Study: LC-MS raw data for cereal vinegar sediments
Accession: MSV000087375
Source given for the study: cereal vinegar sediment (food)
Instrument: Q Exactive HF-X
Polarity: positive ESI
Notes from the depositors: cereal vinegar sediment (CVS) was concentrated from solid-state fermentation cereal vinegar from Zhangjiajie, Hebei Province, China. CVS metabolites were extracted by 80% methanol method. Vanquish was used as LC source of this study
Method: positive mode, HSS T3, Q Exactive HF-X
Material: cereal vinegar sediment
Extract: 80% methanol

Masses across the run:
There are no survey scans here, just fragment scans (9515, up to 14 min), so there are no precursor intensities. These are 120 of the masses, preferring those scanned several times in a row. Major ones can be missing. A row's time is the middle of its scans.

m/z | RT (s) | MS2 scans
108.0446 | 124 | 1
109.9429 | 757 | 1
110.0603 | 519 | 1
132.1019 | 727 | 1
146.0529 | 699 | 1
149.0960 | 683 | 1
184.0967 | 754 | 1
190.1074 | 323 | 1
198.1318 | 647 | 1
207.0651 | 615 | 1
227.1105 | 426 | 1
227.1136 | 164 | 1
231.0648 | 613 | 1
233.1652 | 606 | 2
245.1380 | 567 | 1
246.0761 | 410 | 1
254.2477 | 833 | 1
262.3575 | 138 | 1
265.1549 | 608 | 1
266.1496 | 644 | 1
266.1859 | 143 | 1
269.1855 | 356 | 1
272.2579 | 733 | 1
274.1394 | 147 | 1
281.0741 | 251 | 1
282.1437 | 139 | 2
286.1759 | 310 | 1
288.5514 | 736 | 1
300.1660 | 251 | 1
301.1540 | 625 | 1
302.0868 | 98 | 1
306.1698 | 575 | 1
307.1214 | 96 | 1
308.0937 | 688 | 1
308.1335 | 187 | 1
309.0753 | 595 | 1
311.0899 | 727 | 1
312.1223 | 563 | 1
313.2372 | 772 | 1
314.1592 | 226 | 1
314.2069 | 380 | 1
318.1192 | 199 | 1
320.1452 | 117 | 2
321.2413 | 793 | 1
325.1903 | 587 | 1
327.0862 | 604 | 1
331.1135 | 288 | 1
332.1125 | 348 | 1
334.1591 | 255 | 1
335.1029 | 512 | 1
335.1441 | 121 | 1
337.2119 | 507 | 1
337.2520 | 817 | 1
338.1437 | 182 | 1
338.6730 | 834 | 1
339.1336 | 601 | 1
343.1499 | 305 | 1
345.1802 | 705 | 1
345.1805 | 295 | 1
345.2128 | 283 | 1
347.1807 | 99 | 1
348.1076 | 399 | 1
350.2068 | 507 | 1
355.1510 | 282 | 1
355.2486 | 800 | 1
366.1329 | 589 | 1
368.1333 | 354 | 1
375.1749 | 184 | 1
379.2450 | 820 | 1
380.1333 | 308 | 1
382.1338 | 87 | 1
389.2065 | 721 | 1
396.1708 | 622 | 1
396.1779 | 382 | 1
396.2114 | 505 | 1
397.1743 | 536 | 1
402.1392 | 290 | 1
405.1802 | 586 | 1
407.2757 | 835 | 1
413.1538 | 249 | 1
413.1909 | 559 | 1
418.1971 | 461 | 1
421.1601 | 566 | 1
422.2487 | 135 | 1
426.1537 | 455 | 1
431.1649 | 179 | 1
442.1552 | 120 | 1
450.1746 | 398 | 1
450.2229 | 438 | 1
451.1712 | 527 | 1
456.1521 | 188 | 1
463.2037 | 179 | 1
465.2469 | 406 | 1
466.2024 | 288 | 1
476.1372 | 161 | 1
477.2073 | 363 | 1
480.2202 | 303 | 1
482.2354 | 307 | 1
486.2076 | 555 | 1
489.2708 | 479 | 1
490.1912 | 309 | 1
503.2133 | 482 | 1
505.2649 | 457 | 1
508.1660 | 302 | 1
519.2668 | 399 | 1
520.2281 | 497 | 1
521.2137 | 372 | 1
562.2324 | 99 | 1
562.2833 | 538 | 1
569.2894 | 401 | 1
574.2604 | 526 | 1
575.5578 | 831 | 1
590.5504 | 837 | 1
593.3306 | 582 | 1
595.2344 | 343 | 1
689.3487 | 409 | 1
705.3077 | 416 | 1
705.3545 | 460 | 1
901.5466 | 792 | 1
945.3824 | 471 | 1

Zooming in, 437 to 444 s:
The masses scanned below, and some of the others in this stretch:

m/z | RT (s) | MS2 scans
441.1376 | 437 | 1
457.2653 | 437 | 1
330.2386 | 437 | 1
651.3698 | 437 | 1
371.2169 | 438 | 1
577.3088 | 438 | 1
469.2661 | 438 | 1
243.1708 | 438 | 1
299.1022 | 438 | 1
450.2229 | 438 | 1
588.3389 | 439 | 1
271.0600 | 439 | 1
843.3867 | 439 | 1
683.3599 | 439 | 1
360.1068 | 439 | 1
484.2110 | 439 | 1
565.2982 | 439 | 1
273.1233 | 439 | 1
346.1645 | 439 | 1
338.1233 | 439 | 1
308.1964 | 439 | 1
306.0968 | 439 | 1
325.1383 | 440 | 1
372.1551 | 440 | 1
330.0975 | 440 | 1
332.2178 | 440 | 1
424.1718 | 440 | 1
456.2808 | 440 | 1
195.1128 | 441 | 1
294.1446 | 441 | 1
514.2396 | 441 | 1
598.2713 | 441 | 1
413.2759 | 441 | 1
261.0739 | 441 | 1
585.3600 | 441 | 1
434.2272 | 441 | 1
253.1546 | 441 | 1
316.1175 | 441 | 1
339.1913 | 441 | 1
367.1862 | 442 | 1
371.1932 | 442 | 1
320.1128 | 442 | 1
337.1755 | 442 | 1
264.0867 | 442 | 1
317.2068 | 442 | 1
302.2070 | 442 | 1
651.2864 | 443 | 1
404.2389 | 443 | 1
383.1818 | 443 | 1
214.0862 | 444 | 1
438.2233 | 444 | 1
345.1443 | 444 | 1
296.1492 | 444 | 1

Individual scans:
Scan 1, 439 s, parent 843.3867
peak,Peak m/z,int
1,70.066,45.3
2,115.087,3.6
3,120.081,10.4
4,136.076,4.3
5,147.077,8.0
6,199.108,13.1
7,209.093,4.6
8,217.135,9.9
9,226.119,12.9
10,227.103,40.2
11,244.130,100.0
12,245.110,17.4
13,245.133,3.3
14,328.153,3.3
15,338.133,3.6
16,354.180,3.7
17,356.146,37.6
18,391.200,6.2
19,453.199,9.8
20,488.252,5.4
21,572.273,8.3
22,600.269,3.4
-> Ion C39H55N8O13+, likely [M+H]+ of C39H54N8O13; structure open.
Annotated peaks:
- 245.110: C5H17N4O7+
- 244.130: C10H18N3O4+
- 227.103: C10H15N2O4+
- 226.119: C10H16N3O3+
- 217.135: C13H17N2O+
- 209.093: C10H13N2O3+
- 199.108: C9H15N2O3+
- 147.077: C5H11N2O3+
- 136.076: C8H10NO+
- 120.081: C8H10N+
- 70.066: C4H8N+

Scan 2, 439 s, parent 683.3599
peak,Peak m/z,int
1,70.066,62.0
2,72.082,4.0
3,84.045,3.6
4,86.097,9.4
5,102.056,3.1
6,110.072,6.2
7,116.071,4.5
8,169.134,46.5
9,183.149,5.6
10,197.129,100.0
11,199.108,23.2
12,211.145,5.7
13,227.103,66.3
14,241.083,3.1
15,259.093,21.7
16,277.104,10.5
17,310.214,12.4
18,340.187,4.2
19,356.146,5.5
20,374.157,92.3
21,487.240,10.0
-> Ion C31H51N6O11+, likely [M+H]+ of C31H50N6O11; structure open. Likely class: Polypeptides.
Annotated peaks:
- 487.240: C16H35N6O11+
- 340.187: C16H26N3O5+
- 310.214: C16H28N3O3+
- 277.104: C10H17N2O7+
- 259.093: C10H15N2O6+
- 227.103: C10H15N2O4+
- 211.145: C11H19N2O2+
- 199.108: C9H15N2O3+
- 197.129: C10H17N2O2+
- 169.134: C9H17N2O+
- 116.071: C5H10NO2+
- 110.072: C5H8N3+
- 86.097: C5H12N+
- 70.066: C4H8N+

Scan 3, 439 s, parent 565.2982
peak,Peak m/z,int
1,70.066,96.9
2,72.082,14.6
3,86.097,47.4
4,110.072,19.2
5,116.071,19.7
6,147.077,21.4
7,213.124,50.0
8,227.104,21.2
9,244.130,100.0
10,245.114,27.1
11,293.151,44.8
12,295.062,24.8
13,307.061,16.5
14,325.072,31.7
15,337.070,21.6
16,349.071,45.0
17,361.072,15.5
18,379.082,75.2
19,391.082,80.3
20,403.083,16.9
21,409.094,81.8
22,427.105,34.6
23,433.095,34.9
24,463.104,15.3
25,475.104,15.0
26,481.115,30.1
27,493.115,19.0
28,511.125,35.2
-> Small ions: 147.077 C5H11N2O3+, 116.071 C5H10NO2+, 110.072 C5H8N3+, 86.097 C5H12N+, 72.082 C4H10N+, 70.066 C4H8N+. No confident formula. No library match.

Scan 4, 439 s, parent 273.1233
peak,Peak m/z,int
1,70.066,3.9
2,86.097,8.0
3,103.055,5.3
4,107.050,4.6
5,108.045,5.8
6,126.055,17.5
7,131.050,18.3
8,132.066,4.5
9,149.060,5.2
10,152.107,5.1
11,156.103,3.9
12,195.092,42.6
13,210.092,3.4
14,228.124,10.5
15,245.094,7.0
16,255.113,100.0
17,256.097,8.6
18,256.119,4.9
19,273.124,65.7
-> The ion is C15H17N2O3+.
Annotated peaks:
- 273.124: precursor
- 255.113: C15H15N2O2+ (loss of H2O)
- 245.094: C13H13N2O3+ (loss of C2H4)
- 195.092: C13H11N2+ (loss of C2H6O3)
- 152.107: C9H14NO+
- 149.060: C9H9O2+
- 132.066: C5H10NO3+
- 131.050: C9H7O+
- 126.055: C6H8NO2+
- 108.045: C6H6NO+
- 107.050: C7H7O+
- 103.055: C8H7+
- 86.097: C5H12N+

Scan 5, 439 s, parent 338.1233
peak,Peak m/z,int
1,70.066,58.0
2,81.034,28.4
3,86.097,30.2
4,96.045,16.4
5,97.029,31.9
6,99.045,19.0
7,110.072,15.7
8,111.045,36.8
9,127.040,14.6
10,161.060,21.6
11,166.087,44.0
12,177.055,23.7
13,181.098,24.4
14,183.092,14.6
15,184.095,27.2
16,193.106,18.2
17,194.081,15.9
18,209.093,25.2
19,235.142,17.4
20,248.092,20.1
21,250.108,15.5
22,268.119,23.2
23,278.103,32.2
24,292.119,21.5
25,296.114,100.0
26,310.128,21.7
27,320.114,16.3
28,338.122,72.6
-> The ion is C16H20NO7+.
Annotated peaks:
- 338.122: precursor
- 320.114: C16H18NO6+ (loss of H2O)
- 296.114: C14H18NO6+ (loss of C2H2O)
- 292.119: C15H18NO5+ (loss of CH2O2)
- 278.103: C14H16NO5+ (loss of C2H4O2)
- 268.119: C13H18NO5+ (loss of C3H2O2)
- 250.108: C13H16NO4+ (loss of C3H4O3)
- 248.092: C13H14NO4+ (loss of C3H6O3)
- 194.081: C10H12NO3+
- 177.055: C10H9O3+
- 166.087: C9H12NO2+
- 161.060: C10H9O2+
- 127.040: C6H7O3+
- 111.045: C6H7O2+
- 99.045: C5H7O2+
- 97.029: C5H5O2+
- 96.045: C5H6NO+
- 86.097: C5H12N+
- 81.034: C5H5O+
- 70.066: C4H8N+

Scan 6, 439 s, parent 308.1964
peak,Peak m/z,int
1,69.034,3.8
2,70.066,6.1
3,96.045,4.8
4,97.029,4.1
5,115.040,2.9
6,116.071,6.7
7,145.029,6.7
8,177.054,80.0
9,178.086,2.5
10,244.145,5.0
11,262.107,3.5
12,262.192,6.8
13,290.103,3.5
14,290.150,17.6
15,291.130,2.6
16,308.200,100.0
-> Best ion formula, uncertain: C16H26N3O3+.
Annotated peaks:
- 308.200: precursor
- 244.145: C14H18N3O+
- 177.054: C8H7N3O2+•
- 145.029: C9H5O2+
- 116.071: C5H10NO2+
- 97.029: C5H5O2+
- 96.045: C5H6NO+
- 70.066: C4H8N+
- 69.034: C4H5O+

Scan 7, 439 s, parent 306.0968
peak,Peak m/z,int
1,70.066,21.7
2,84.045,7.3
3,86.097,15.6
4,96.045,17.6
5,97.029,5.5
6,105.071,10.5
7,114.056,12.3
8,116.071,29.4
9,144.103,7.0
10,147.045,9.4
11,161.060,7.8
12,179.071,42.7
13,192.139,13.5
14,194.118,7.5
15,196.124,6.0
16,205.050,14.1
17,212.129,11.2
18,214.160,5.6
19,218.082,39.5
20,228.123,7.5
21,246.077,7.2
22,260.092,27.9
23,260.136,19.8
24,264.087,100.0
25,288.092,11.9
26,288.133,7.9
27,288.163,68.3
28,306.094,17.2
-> The ion is C15H16NO6+.
Annotated peaks:
- 264.087: C13H14NO5+ (loss of C2H2O)
- 260.092: C14H14NO4+ (loss of CH2O2)
- 246.077: C13H12NO4+ (loss of C2H4O2)
- 218.082: C12H12NO3+ (loss of C3H4O3)
- 205.050: C11H9O4+
- 179.071: C10H11O3+
- 161.060: C10H9O2+
- 147.045: C9H7O2+
- 116.071: C5H10NO2+
- 114.056: C5H8NO2+
- 105.071: C8H9+
- 97.029: C5H5O2+
- 96.045: C5H6NO+
- 84.045: C4H6NO+
- 70.066: C4H8N+

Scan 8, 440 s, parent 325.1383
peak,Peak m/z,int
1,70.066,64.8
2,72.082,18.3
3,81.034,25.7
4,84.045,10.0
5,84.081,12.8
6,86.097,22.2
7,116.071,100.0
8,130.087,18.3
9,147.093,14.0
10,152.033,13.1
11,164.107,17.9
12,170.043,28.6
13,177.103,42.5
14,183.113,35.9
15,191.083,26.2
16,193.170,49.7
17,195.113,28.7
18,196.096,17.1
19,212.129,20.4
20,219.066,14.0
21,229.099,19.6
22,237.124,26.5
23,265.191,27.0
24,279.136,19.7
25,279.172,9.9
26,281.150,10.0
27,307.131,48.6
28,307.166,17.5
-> Best ion formula, uncertain: C15H21N2O6+.
Annotated peaks:
- 307.131: C15H19N2O5+ (loss of H2O)
- 281.150: C14H21N2O4+ (loss of CO2)
- 279.136: C14H19N2O4+ (loss of CH2O2)
- 237.124: C12H17N2O3+ (loss of C3H4O3)
- 229.099: C13H13N2O2+
- 219.066: C12H11O4+
- 212.129: C11H18NO3+
- 195.113: C10H15N2O2+
- 193.170: C12H21N2+
- 191.083: C10H11N2O2+
- 183.113: C9H15N2O2+
- 177.103: C10H13N2O+
- 164.107: C10H14NO+
- 147.093: C9H11N2+
- 130.087: C6H12NO2+
- 116.071: C5H10NO2+
- 86.097: C5H12N+
- 84.081: C5H10N+
- 84.045: C4H6NO+
- 81.034: C5H5O+
- 72.082: C4H10N+
- 70.066: C4H8N+

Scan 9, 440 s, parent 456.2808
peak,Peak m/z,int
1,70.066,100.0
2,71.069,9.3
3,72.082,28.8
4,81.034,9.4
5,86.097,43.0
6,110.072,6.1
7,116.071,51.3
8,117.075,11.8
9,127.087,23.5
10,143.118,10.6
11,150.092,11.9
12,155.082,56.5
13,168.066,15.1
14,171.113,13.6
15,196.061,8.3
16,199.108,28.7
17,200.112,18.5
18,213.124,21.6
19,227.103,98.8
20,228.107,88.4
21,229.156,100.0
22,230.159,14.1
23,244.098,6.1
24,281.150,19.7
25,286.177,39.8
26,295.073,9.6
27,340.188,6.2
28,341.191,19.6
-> Ion C21H38N5O6+, likely [M+H]+ of C21H37N5O6; structure open.
Annotated peaks:
- 340.188: C16H26N3O5+
- 286.177: C13H24N3O4+
- 281.150: C14H21N2O4+
- 244.098: C14H14NO3+
- 229.156: C11H21N2O3+
- 227.103: C10H15N2O4+
- 213.124: C10H17N2O3+
- 199.108: C9H15N2O3+
- 196.061: C9H10NO4+
- 171.113: C8H15N2O2+
- 168.066: C8H10NO3+
- 155.082: C7H11N2O2+
- 150.092: C9H12NO+
- 143.118: C7H15N2O+
- 127.087: C6H11N2O+
- 116.071: C5H10NO2+
- 110.072: C5H8N3+
- 86.097: C5H12N+
- 81.034: C5H5O+
- 72.082: C4H10N+
- 70.066: C4H8N+

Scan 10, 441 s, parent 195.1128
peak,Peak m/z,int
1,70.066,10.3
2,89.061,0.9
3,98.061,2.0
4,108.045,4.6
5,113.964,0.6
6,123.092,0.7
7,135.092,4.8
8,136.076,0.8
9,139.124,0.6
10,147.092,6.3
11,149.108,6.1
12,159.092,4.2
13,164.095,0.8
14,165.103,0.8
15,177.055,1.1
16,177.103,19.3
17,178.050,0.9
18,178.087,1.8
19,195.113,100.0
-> The ion is C10H15N2O2+.
Annotated peaks:
- 195.113: precursor
- 178.087: C10H12NO2+ (loss of NH3)
- 177.103: C10H13N2O+ (loss of H2O)
- 165.103: C9H13N2O+ (loss of CH2O)
- 159.092: C10H11N2+ (loss of 2 H2O)
- 149.108: C9H13N2+ (loss of CH2O2)
- 147.092: C9H11N2+ (loss of CH4O2)
- 136.076: C8H10NO+ (loss of C2H5NO)
- 135.092: C8H11N2+ (loss of C2H4O2)
- 108.045: C6H6NO+ (loss of C4H9NO)
- 98.061: C5H8NO+ (loss of C5H7NO)
- 70.066: C4H8N+

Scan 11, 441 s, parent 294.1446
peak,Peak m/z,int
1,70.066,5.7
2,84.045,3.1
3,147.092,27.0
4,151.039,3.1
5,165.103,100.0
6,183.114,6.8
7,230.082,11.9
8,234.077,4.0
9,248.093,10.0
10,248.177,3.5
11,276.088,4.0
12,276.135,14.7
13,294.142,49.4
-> Ion C14H20N3O4+, likely [M+H]+ of C14H19N3O4; structure open. Likely class: Carboxylic acids and derivatives.
Annotated peaks:
- 276.135: C14H18N3O3+ (loss of H2O)
- 248.093: C13H14NO4+ (loss of CH6N2)
- 234.077: C12H12NO4+ (loss of C2H8N2)
- 230.082: C13H12NO3+
- 183.114: C9H15N2O2+
- 165.103: C9H13N2O+
- 147.092: C9H11N2+
- 70.066: C4H8N+

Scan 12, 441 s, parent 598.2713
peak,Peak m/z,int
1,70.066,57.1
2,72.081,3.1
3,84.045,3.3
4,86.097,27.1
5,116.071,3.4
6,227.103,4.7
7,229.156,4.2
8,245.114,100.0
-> The ion is C26H40N5O11+. Likely class: Polypeptides.
Annotated peaks:
- 245.114: C10H17N2O5+
- 229.156: C11H21N2O3+
- 227.103: C10H15N2O4+
- 86.097: C5H12N+
- 70.066: C4H8N+

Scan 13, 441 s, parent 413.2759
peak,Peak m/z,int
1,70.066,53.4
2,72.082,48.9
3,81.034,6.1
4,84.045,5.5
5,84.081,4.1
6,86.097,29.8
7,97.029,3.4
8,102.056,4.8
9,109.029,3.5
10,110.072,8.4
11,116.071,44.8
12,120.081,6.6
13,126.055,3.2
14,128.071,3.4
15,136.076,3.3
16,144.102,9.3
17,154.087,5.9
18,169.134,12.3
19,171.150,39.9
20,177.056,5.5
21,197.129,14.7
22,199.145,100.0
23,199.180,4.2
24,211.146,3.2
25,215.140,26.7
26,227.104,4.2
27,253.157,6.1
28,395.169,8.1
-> Ion C20H37N4O5+, likely [M+H]+ of C20H36N4O5; structure open.
Annotated peaks:
- 227.104: C10H15N2O4+
- 215.140: C10H19N2O3+
- 199.180: C11H23N2O+
- 199.145: C10H19N2O2+
- 197.129: C10H17N2O2+
- 177.056: C10H9O3+
- 171.150: C9H19N2O+
- 169.134: C9H17N2O+
- 154.087: C8H12NO2+
- 144.102: C7H14NO2+
- 120.081: C8H10N+
- 116.071: C5H10NO2+
- 110.072: C5H8N3+
- 102.056: C4H8NO2+
- 86.097: C5H12N+
- 84.081: C5H10N+
- 84.045: C4H6NO+
- 81.034: C5H5O+
- 72.082: C4H10N+
- 70.066: C4H8N+

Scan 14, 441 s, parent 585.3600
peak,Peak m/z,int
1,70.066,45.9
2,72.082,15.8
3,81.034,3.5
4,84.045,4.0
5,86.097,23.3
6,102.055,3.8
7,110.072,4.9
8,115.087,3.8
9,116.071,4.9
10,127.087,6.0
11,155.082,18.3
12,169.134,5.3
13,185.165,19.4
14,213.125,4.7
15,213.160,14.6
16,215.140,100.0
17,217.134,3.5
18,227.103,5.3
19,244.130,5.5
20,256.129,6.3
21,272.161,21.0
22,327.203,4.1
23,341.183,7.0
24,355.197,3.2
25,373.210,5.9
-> Ion C27H49N6O8+, likely [M+H]+ of C27H48N6O8; structure open. Likely class: Polypeptides.
Annotated peaks:
- 373.210: C16H29N4O6+
- 341.183: C15H25N4O5+
- 272.161: C12H22N3O4+
- 244.130: C10H18N3O4+
- 227.103: C10H15N2O4+
- 215.140: C10H19N2O3+
- 213.160: C11H21N2O2+
- 213.125: C10H17N2O3+
- 185.165: C10H21N2O+
- 169.134: C9H17N2O+
- 155.082: C7H11N2O2+
- 127.087: C6H11N2O+
- 116.071: C5H10NO2+
- 110.072: C5H8N3+
- 86.097: C5H12N+
- 72.082: C4H10N+
- 70.066: C4H8N+

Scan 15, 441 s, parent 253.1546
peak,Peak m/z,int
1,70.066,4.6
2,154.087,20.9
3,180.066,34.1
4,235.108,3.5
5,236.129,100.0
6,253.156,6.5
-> Best ion formula, uncertain: C13H21N2O3+.
Annotated peaks:
- 253.156: precursor
- 236.129: C13H18NO3+ (loss of NH3)
- 180.066: C9H10NO3+ (loss of C4H11N)
- 154.087: C8H12NO2+ (loss of C5H9NO)
- 70.066: C4H8N+

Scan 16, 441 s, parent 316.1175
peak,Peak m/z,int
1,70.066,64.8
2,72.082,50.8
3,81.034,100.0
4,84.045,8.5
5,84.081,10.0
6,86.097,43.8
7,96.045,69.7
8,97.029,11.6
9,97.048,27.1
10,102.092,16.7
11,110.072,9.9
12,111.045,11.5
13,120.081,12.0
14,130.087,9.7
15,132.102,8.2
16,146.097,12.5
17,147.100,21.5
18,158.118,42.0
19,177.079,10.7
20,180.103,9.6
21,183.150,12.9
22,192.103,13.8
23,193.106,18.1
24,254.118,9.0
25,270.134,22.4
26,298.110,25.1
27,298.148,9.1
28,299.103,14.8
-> Best ion formula, uncertain: C17H18NO5+.
Annotated peaks:
- 254.118: C16H16NO2+ (loss of CH2O3)
- 192.103: C11H14NO2+
- 180.103: C10H14NO2+
- 177.079: C10H11NO2+•
- 146.097: C10H12N+
- 130.087: C6H12NO2+
- 120.081: C8H10N+
- 111.045: C6H7O2+
- 102.092: C5H12NO+
- 97.029: C5H5O2+
- 96.045: C5H6NO+
- 86.097: C5H12N+
- 84.081: C5H10N+
- 84.045: C4H6NO+
- 81.034: C5H5O+
- 72.082: C4H10N+
- 70.066: C4H8N+

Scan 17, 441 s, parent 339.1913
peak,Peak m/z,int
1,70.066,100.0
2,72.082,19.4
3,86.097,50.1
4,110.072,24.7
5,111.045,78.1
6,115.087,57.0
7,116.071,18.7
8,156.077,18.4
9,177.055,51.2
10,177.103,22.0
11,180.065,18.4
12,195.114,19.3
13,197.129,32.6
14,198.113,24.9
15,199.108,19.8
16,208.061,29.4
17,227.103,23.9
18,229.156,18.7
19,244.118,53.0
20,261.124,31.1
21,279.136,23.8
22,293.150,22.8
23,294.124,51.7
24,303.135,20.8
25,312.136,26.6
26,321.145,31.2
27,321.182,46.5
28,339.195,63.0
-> Ion C17H27N2O5+, likely [M+H]+ of C17H26N2O5; structure open.
Annotated peaks:
- 339.195: precursor
- 321.182: C17H25N2O4+ (loss of H2O)
- 293.150: C15H21N2O4+ (loss of C2H6O)
- 279.136: C14H19N2O4+ (loss of C3H8O)
- 244.118: C11H18NO5+ (loss of C6H9N)
- 229.156: C11H21N2O3+
- 227.103: C10H15N2O4+
- 208.061: C10H10NO4+
- 199.108: C9H15N2O3+
- 198.113: C10H16NO3+
- 197.129: C10H17N2O2+
- 195.114: C10H15N2O2+
- 177.103: C10H13N2O+
- 177.055: C10H9O3+
- 116.071: C5H10NO2+
- 115.087: C5H11N2O+
- 111.045: C6H7O2+
- 86.097: C5H12N+
- 72.082: C4H10N+
- 70.066: C4H8N+
Ranked candidates for C17H26N2O5 [M+H]+:
- OCc1ccc(CNC2C3COC(O3)C(N3CCCCC3)C2O)o1 0.11
- something else 0.89

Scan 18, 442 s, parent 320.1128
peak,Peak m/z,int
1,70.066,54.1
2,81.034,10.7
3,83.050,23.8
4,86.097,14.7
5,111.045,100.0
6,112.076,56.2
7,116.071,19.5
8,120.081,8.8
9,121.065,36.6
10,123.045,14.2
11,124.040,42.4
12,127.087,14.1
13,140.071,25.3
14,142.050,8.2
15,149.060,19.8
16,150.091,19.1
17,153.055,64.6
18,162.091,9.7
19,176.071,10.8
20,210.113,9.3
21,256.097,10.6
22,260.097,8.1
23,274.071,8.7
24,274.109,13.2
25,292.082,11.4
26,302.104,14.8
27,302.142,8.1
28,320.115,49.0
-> The ion is C16H18NO6+.
Annotated peaks:
- 320.115: precursor
- 302.104: C16H16NO5+ (loss of H2O)
- 292.082: C14H14NO6+ (loss of C2H4)
- 274.109: C15H16NO4+ (loss of CH2O2)
- 274.071: C14H12NO5+ (loss of C2H6O)
- 256.097: C15H14NO3+ (loss of CH2O2 + H2O)
- 176.071: C10H10NO2+
- 162.091: C10H12NO+
- 153.055: C8H9O3+
- 150.091: C9H12NO+
- 149.060: C9H9O2+
- 142.050: C6H8NO3+
- 140.071: C7H10NO2+
- 124.040: C6H6NO2+
- 123.045: C7H7O2+
- 121.065: C8H9O+
- 120.081: C8H10N+
- 116.071: C5H10NO2+
- 112.076: C6H10NO+
- 111.045: C6H7O2+
- 86.097: C5H12N+
- 83.050: C5H7O+
- 81.034: C5H5O+
- 70.066: C4H8N+

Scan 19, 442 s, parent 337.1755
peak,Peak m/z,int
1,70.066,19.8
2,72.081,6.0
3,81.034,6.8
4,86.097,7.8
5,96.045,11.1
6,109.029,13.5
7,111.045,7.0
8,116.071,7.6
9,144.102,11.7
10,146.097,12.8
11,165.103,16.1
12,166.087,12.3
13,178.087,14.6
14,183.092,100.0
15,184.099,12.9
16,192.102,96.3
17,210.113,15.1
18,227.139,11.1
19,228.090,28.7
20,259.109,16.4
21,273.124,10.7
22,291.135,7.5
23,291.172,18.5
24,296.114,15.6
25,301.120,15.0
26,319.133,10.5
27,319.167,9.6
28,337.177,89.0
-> The ion is C17H25N2O5+.
Annotated peaks:
- 337.177: precursor
- 319.167: C17H23N2O4+ (loss of H2O)
- 291.172: C16H23N2O3+ (loss of CH2O2)
- 291.135: C15H19N2O4+ (loss of C2H6O)
- 273.124: C15H17N2O3+
- 259.109: C14H15N2O3+
- 227.139: C11H19N2O3+
- 210.113: C11H16NO3+
- 192.102: C11H14NO2+
- 184.099: C12H12N2+•
- 183.092: C12H11N2+
- 178.087: C10H12NO2+
- 166.087: C9H12NO2+
- 165.103: C9H13N2O+
- 146.097: C10H12N+
- 144.102: C7H14NO2+
- 116.071: C5H10NO2+
- 111.045: C6H7O2+
- 109.029: C6H5O2+
- 96.045: C5H6NO+
- 86.097: C5H12N+
- 81.034: C5H5O+
- 72.081: C4H10N+
- 70.066: C4H8N+

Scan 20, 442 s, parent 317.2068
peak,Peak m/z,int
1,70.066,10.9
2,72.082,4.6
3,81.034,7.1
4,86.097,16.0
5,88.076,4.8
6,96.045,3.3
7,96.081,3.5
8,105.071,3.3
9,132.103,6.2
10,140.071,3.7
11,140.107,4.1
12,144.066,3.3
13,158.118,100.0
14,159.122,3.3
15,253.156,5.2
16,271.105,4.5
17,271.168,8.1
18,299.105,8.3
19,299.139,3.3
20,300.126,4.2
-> Ion C15H29N2O5+, likely [M+H]+ of C15H28N2O5; structure open. Likely class: Carboxylic acids and derivatives.
Annotated peaks:
- 253.156: C13H21N2O3+
- 158.118: C8H16NO2+
- 140.107: C8H14NO+
- 132.103: C6H14NO2+
- 88.076: C4H10NO+
- 86.097: C5H12N+
- 81.034: C5H5O+
- 72.082: C4H10N+
- 70.066: C4H8N+

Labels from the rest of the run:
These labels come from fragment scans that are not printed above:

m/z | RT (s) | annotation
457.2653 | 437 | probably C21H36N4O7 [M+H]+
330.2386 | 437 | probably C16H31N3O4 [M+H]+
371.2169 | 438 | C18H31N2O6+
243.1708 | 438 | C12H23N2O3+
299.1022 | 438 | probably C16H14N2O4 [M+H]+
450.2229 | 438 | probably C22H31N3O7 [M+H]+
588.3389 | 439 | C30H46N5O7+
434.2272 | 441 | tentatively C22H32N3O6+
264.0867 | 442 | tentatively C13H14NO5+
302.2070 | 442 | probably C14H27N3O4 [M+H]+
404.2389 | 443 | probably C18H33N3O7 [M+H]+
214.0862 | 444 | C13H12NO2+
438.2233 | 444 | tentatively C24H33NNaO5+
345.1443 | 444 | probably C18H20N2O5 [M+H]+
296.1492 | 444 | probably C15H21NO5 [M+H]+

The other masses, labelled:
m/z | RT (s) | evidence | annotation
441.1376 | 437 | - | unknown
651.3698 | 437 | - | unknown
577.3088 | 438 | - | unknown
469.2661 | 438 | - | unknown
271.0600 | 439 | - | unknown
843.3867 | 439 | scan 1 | probably C39H54N8O13 [M+H]+
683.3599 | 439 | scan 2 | probably C31H50N6O11 [M+H]+
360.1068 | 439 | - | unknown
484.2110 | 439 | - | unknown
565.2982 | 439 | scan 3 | unknown
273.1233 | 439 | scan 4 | C15H17N2O3+
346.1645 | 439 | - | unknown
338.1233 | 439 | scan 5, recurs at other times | C16H20NO7+ (perhaps background, or a peak's tail)
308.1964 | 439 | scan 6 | tentatively C16H26N3O3+
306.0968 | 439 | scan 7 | C15H16NO6+
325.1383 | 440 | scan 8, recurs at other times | tentatively C15H21N2O6+ (perhaps background, or a peak's tail)
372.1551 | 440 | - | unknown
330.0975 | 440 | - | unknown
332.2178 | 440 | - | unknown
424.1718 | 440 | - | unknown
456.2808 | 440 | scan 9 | probably C21H37N5O6 [M+H]+
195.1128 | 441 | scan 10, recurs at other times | C10H15N2O2+ (perhaps background, or a peak's tail)
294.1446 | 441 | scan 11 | probably C14H19N3O4 [M+H]+
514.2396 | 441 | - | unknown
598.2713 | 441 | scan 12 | C26H40N5O11+
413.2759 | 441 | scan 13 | probably C20H36N4O5 [M+H]+
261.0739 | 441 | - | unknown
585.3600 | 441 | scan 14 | probably C27H48N6O8 [M+H]+
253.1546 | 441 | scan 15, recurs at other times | tentatively C13H21N2O3+ (perhaps background, or a peak's tail)
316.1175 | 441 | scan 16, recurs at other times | tentatively C17H18NO5+ (perhaps background, or a peak's tail)
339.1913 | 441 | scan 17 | probably C17H26N2O5 [M+H]+
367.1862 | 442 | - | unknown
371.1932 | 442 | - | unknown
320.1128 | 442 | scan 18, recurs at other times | C16H18NO6+ (perhaps background, or a peak's tail)
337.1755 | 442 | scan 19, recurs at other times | C17H25N2O5+ (perhaps background, or a peak's tail)
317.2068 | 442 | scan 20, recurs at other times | probably C15H28N2O5 [M+H]+ (perhaps background, or a peak's tail)
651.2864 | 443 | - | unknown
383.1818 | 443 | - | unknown